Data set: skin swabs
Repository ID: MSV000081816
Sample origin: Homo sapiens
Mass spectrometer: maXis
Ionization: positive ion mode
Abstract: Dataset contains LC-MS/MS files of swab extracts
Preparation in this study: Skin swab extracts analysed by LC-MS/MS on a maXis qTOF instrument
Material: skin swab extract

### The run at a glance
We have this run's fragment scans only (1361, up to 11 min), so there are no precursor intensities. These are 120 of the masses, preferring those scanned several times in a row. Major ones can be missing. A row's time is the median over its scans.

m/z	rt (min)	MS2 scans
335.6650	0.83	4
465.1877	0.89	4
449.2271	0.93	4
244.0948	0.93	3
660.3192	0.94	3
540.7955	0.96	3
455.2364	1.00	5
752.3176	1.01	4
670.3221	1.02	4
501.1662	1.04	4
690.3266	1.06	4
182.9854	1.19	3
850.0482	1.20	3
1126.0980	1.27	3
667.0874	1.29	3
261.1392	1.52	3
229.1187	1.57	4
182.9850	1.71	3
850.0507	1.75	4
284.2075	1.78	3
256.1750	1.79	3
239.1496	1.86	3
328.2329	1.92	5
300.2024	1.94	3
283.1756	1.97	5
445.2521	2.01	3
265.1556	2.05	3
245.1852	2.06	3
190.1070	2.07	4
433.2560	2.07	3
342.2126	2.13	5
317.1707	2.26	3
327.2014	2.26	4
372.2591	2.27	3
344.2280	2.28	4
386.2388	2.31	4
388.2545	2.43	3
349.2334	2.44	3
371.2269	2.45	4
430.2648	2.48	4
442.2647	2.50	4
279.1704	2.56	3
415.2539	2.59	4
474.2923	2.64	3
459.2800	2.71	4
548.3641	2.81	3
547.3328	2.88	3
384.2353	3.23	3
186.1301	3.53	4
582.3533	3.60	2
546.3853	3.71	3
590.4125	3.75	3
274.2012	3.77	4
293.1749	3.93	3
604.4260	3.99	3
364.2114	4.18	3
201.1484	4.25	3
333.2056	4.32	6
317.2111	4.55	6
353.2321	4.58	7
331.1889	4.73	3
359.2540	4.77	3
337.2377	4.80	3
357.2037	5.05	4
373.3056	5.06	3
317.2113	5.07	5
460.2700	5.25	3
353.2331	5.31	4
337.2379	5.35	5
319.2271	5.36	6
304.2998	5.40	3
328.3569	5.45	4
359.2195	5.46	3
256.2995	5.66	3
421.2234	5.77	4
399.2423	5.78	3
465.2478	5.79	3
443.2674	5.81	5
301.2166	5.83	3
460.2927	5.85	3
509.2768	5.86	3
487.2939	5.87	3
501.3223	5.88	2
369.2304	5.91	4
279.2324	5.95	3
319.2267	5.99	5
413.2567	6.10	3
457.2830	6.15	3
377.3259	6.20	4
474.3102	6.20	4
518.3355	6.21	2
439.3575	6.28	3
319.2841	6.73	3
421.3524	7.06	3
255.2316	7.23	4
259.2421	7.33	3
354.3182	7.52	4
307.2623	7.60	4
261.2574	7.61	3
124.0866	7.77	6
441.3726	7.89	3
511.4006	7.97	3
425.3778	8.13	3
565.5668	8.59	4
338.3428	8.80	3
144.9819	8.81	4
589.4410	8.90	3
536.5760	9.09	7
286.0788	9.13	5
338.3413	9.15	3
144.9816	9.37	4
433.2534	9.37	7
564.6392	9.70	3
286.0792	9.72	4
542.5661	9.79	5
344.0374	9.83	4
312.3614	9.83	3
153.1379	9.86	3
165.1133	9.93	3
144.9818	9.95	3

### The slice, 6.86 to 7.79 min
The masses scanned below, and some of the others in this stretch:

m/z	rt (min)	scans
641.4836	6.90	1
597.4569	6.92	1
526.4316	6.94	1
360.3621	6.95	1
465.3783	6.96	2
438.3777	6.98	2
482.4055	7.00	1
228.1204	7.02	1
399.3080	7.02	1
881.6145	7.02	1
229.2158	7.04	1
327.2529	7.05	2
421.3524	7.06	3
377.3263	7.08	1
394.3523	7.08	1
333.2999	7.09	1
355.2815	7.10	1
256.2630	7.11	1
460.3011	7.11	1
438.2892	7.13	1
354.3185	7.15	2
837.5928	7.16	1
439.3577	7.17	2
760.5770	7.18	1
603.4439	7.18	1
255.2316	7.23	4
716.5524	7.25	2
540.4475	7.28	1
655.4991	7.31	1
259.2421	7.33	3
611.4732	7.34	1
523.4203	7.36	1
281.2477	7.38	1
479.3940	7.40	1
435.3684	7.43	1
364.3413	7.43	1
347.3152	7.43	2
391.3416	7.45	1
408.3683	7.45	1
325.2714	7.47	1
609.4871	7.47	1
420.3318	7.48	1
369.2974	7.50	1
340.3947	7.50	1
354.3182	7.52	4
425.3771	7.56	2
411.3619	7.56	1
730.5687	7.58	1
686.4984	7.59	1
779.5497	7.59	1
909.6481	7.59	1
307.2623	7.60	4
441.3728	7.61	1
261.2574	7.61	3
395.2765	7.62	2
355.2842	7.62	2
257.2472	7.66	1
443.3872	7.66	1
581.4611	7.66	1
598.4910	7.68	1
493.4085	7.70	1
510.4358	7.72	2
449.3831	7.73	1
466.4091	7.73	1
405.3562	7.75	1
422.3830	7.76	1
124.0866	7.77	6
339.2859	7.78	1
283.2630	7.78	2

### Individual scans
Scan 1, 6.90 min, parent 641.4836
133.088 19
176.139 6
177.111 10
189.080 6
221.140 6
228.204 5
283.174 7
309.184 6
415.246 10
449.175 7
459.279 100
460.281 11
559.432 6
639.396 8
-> Ion formula probably C33H69O11+. Another ion of the same compound would help confirm this.
Fragment ions: 459.279 C20H43O11+ (C13H26 lost); 309.184 C21H25O2+; 283.174 C12H27O7+; 221.140 C10H21O5+; 177.111 C8H17O4+

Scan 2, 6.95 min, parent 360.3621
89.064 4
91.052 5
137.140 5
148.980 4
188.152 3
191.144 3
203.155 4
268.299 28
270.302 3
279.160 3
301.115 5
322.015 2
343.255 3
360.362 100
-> [M]+ of C25H46N; a weak lead is Cetalkonium, CCCCCCCCCCCCCCCC[N+](C)(C)Cc1ccccc1 or something close to it.

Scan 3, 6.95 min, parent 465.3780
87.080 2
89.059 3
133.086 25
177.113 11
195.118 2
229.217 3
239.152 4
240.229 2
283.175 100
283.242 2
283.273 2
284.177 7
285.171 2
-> C25H53O7+; most likely C25H52O7 as [M+H]+. No structure assigned.
Chance of each structure for C25H52O7 [M+H]+: CCCCCCCCCCCCCOCCOCCOCCOCCOCCOCCO (0.08); CCCCCCCCC(CCCC)OCCOCCOCCOCCOCCOCCO (0.04); CCCCCCCC(CCCCC)OCCOCCOCCOCCOCCOCCO (0.04); CCCCCCCCCCCC(C)OCCOCCOCCOCCOCCOCCO (in silico) (0.03); not listed (0.81)
Fragment ions: 283.175 C12H27O7+ (C13H26 lost)

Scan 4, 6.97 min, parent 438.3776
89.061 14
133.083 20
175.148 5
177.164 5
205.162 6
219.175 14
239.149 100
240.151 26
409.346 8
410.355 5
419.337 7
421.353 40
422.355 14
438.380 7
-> The ion is C23H52NO6+. Another ion of the same compound would help confirm this.
Fragment ions: 438.380 C23H52NO6+ precursor; 421.353 C23H49O6+ (NH3 lost); 239.149 C10H23O6+ (C13H29N lost); 219.175 C15H23O+; 177.164 C13H21+; 175.148 C13H19+

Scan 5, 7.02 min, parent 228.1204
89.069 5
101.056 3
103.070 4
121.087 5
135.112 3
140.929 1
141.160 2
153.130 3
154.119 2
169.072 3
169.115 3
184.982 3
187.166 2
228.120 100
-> The ion is C9H19NNaO4+. Another ion of the same compound would help confirm this.

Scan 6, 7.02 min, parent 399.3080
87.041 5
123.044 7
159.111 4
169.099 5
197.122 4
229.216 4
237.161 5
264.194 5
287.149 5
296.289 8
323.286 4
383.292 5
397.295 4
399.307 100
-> Ion formula probably C23H43O5+. Another ion of the same compound would help confirm this.

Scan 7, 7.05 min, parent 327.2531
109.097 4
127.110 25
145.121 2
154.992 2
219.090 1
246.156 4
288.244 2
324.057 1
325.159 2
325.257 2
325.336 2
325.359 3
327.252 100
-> The ion is C19H35O4+. A better scan would help confirm this.
Fragment ions: 327.252 C19H35O4+ precursor; 145.121 C8H17O2+ (C11H18O2 lost); 127.110 C8H15O+

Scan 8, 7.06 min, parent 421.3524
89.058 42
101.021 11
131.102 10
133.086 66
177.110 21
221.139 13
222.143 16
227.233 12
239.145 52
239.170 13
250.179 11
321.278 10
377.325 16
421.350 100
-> C23H49O6+; most likely C23H48O6 as [M+H]+. No structure assigned.

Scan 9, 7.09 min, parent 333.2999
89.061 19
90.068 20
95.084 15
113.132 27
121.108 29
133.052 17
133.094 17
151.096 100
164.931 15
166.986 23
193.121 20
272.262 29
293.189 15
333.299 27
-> Ion formula probably C19H41O4+. A better scan would help confirm this.

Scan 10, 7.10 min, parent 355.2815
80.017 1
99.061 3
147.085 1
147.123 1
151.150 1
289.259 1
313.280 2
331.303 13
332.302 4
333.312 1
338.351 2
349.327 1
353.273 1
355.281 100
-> Ion formula probably C21H39O4+. A better scan would help confirm this.

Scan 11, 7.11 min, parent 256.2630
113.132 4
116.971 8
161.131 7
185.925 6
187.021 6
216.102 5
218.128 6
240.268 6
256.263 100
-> Ion formula probably C16H34NO+.

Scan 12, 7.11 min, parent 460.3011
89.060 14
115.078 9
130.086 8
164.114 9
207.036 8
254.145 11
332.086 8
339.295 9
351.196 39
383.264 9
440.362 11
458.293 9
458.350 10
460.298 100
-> Small ions: 89.060 C4H9O2+. Formula: undetermined. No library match.

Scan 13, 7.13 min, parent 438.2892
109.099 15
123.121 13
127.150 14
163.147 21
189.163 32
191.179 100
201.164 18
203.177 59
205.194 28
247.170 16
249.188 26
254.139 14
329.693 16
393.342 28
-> Small ions: 127.150 C9H19+. Formula: undetermined. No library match.

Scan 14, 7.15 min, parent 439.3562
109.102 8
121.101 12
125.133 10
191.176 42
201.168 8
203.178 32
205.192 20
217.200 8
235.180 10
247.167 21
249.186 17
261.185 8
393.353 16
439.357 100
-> The ion is C30H47O2+.

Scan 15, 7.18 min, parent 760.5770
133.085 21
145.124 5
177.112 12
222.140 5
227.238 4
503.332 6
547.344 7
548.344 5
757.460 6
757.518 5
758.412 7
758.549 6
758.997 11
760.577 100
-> Ion formula probably C38H82NO13+. A better scan would help confirm this.

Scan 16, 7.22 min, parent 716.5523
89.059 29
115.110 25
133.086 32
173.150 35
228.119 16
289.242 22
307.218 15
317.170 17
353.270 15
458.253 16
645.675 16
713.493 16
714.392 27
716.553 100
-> Ion formula probably C36H78NO12+. A better scan would help confirm this.

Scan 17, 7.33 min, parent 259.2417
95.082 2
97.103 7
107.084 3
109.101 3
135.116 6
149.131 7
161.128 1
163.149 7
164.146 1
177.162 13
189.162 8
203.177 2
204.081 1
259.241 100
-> The ion is C19H31+. A better scan would help confirm this.
Chance of each structure: 5alpha-Androstan-3beta-ol, CC12CCCC1C1CCC3CC(O)CCC3(C)C1CC2 as [M+H-H2O]+ (0.08); CCCC=CC=C(C)C=CC1=C(C)CCCC1(C)C as [M+H]+ (0.05); not listed (0.87)
Fragment ions: 259.241 C19H31+ precursor; 189.162 C14H21+ (C5H10 lost); 177.162 C13H21+ (C6H10 lost); 163.149 C12H19+ (C7H12 lost); 149.131 C11H17+ (C8H14 lost); 135.116 C10H15+ (C9H16 lost); 109.101 C8H13+ (C11H18 lost); 107.084 C8H11+ (C11H20 lost); 97.103 C7H13+ (C12H18 lost)

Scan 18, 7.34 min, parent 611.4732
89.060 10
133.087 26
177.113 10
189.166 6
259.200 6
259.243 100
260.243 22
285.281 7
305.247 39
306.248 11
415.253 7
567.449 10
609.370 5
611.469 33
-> [M+H]+ of C32H66O10; a weak lead is CCCCCCCCCCCCCCOCCOCCOCCOCCOCCOCCOCCOCCOCCO or something close to it. Class: Organooxygen compounds. A better scan would help confirm this.
Fragment ions: 611.469 C32H67O10+ precursor; 567.449 C30H63O9+ (C2H4O lost); 415.253 C18H39O10+ (C14H28 lost); 305.247 C20H33O2+; 285.281 C18H37O2+; 259.243 C19H31+; 189.166 C14H21+; 177.113 C8H17O4+; 133.087 C6H13O3+; 89.060 C4H9O2+

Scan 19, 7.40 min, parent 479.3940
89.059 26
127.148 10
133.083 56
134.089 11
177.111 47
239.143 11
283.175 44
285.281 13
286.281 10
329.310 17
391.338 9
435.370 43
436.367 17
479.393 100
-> Ion formula probably C26H55O7+.
Chance of each structure for C26H54O7 [M+H]+: 3,6,9,12,15,18-Hexaoxadotriacontan-1-ol, CCCCCCCCCCCCCCOCCOCCOCCOCCOCCOCCO (0.38); CCCCCCCCCCCCCCC(O)COCCOCCOCCOCCOCCO (0.04); CC(C)(C)OCCCCCCCCCCCCOCCOCCOCCOCCOCCO (0.04); CCCCCCCCCCOCCOCCOCCOCCOCCOCCCCCCO (0.03); not listed (0.51)
Fragment ions: 479.393 C26H55O7+ precursor; 435.370 C24H51O6+ (C2H4O lost); 391.338 C22H47O5+ (C4H8O2 lost); 285.281 C18H37O2+ (C8H18O5 lost); 283.175 C12H27O7+ (C14H28 lost); 127.148 C9H19+

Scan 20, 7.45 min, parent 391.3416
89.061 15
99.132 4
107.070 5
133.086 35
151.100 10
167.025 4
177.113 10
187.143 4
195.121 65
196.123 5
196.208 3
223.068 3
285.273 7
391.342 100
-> Ion formula probably C22H47O5+. Possibly formed in the source.
Fragment ions: 391.342 C22H47O5+ precursor; 195.121 C8H19O5+ (C14H28 lost); 107.070 C4H11O3+

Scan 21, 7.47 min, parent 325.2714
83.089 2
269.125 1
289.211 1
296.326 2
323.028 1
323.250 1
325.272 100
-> The ion is C18H38NaO3+. Another ion of the same compound would help confirm this.

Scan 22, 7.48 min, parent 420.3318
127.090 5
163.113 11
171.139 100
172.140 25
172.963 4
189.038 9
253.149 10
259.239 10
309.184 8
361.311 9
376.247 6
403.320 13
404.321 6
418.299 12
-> Likely Triethylene glycol bis(2-ethylhexanoate), CCCCC(CC)C(=O)OCCOCCOCCOC(=O)C(CC)CCCC (C22H42O6, [M+NH4]+). A better scan would help confirm this.
Chance of each structure for C22H42O6 [M+NH4]+: Triethylene glycol bis(2-ethylhexanoate), CCCCC(CC)C(=O)OCCOCCOCCOC(=O)C(CC)CCCC (0.72); not listed (0.28)
Fragment ions: 259.239 C19H31+; 171.139 C10H19O2+; 163.113 C11H15O+

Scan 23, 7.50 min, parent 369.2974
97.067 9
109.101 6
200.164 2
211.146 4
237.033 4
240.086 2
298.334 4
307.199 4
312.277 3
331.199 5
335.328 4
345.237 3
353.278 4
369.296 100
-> Ion formula probably C20H42NaO4+. Another ion of the same compound would help confirm this.

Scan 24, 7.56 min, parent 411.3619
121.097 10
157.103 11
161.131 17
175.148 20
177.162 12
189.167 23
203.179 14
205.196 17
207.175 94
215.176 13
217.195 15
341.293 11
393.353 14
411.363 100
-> Ion formula probably C29H47O+.
Fragment ions: 411.363 C29H47O+ precursor; 393.353 C29H45+ (H2O lost); 217.195 C16H25+ (C13H22O lost); 207.175 C14H23O+; 205.196 C15H25+; 203.179 C15H23+; 177.162 C13H21+; 175.148 C13H19+; 161.131 C12H17+; 157.103 C12H13+

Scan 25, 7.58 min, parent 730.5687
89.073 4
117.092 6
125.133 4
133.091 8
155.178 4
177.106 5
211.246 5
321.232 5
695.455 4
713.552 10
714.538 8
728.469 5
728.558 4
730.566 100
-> Small ions: 155.178 C11H23+, 125.133 C9H17+. Formula: undetermined. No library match.

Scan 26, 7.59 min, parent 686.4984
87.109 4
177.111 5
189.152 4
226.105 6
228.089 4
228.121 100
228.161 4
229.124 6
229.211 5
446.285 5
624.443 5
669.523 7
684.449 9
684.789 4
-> Candidate ion formulas, none certain: C41H68NO7+, score 0.19. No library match.

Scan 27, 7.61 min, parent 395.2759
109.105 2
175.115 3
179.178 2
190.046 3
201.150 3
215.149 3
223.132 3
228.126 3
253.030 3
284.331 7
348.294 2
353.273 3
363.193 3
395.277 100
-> The ion is C21H40NaO5+. Another ion of the same compound would help confirm this.

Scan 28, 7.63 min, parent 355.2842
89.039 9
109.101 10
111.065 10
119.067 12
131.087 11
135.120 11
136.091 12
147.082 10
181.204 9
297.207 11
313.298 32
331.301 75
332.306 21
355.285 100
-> Ion formula probably C21H39O4+. Another ion of the same compound would help confirm this.

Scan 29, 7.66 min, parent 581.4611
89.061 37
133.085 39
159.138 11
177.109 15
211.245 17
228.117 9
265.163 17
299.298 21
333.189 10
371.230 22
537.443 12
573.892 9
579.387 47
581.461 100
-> Ion formula probably C31H65O9+.

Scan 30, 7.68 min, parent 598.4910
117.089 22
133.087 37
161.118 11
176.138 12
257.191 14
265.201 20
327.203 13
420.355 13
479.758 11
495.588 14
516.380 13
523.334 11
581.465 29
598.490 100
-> Ion formula probably C31H68NO9+. A better scan would help confirm this.

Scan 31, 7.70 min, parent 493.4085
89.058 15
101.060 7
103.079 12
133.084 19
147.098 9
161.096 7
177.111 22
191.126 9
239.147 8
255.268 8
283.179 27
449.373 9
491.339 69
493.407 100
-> The ion is C27H57O7+. A better scan would help confirm this.

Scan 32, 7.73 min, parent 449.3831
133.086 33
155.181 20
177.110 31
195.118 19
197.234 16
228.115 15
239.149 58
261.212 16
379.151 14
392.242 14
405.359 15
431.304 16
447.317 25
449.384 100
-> The ion is C25H53O6+. A better scan would help confirm this.

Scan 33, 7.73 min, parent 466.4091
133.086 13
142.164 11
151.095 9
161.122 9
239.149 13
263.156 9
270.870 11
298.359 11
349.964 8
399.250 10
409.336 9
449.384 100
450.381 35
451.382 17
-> The ion is C25H56NO6+. A better scan would help confirm this.
Fragment ions: 450.381 C24H52NO6+ (CH4 lost); 449.384 C25H53O6+ (NH3 lost); 239.149 C10H23O6+; 151.095 C6H15O4+

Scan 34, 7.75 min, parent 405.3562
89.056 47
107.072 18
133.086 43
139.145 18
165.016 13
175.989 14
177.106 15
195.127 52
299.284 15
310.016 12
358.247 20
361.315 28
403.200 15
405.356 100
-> Ion formula probably C23H49O5+. A better scan would help confirm this. Much of the strong signal is not assigned to this ion.

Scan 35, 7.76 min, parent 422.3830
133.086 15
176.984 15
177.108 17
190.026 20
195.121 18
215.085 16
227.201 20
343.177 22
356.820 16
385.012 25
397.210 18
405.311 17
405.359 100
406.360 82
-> The ion is C23H52NO5+. A better scan would help confirm this. Much of the strong signal is not assigned to this ion.

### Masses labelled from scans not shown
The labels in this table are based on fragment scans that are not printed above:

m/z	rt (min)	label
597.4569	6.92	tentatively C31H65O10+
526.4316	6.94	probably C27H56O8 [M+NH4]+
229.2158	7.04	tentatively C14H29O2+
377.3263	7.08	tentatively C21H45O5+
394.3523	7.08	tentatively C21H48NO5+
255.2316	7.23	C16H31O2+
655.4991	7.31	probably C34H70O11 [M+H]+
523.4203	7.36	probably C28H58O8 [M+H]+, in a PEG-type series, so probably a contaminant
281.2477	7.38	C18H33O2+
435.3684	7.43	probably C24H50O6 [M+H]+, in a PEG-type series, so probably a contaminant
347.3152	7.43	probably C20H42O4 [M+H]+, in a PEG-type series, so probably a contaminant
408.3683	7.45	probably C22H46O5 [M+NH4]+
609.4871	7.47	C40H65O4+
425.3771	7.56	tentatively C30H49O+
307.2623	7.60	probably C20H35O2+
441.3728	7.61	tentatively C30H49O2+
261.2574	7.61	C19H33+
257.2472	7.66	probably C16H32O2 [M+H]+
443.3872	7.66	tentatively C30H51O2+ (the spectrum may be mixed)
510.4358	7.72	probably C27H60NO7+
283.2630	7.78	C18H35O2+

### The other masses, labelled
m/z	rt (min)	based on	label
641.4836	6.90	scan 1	tentatively C33H69O11+
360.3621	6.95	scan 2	tentatively Cetalkonium or an isomer, C25H46N [M]+, usually a lab contaminant
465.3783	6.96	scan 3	probably C25H52O7 [M+H]+
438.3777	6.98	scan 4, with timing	probably [M+NH4]+ of the molecule that gives 421.3524 (C23H48O6)
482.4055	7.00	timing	probably [M+NH4]+ of the molecule that gives 465.3783 (C25H52O7)
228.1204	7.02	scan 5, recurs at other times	probably C9H19NNaO4+ (perhaps background, or a peak's tail)
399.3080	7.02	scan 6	tentatively C23H43O5+
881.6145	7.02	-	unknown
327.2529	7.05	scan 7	probably C19H35O4+
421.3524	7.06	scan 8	probably C23H48O6 [M+H]+
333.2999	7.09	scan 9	tentatively C19H41O4+
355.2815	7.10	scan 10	tentatively C21H39O4+
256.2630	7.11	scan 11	tentatively C16H34NO+
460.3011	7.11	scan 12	unknown
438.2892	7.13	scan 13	unknown
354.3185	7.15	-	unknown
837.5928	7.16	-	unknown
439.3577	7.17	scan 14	probably C30H47O2+
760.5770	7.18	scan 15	tentatively C38H82NO13+
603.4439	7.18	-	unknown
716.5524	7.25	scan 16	tentatively C36H78NO12+
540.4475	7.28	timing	probably [M+NH4]+ of the molecule that gives 523.4203 (C28H58O8), in a PEG-type series, so probably a contaminant
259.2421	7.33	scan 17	probably C19H31+
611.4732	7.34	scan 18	tentatively CCCCCCCCCCCCCCOCCOCCOCCOCCOCCOCCOCCOCCOCCO or an isomer, C32H66O10 [M+H]+, usually a lab contaminant
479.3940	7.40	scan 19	tentatively C26H55O7+, in a PEG-type series, so probably a contaminant
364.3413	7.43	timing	probably [M+NH4]+ of the molecule that gives 347.3152 (C20H42O4), in a PEG-type series, so probably a contaminant
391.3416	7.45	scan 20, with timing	probably [M+H]+ of the molecule that gives 408.3683 (C22H46O5)
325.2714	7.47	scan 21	probably C18H38NaO3+
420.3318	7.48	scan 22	likely Triethylene glycol bis(2-ethylhexanoate), C22H42O6 [M+NH4]+, usually a lab contaminant
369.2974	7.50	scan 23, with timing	probably [M+Na]+ of the molecule that gives 347.3152 (C20H42O4), in a PEG-type series, so probably a contaminant
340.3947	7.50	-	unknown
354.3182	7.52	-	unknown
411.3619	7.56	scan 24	tentatively C29H47O+
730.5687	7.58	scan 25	unknown
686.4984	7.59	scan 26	unknown
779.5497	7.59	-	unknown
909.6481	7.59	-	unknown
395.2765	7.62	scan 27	probably C21H40NaO5+
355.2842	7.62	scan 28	tentatively C21H39O4+
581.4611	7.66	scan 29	tentatively C31H65O9+
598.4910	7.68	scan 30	tentatively C31H68NO9+
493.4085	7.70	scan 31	probably C27H57O7+
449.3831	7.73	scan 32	probably C25H53O6+
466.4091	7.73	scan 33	probably C25H56NO6+
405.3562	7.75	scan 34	tentatively C23H49O5+ (the spectrum may be mixed)
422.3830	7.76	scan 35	probably C23H52NO5+ (the spectrum may be mixed)
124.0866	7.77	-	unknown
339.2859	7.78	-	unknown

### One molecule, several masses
- At 6.96 min, 2 masses probably come from one molecule, C25H52O7: 465.3783 [M+H]+ and 482.4055 [M+NH4]+.
- At 7.06 min, 2 masses probably come from one molecule, C23H48O6: 421.3524 [M+H]+ and 438.3777 [M+NH4]+.
- At 7.36 min, 2 masses probably come from one molecule, C28H58O8, in a PEG-type series, so probably a contaminant: 523.4203 [M+H]+ and 540.4475 [M+NH4]+.
- At 7.43 min, 3 masses probably come from one molecule, C20H42O4, in a PEG-type series, so probably a contaminant: 347.3152 [M+H]+, 369.2974 [M+Na]+ and 364.3413 [M+NH4]+.
- At 7.45 min, 2 masses probably come from one molecule, C22H46O5: 408.3683 [M+NH4]+ and 391.3416 [M+H]+.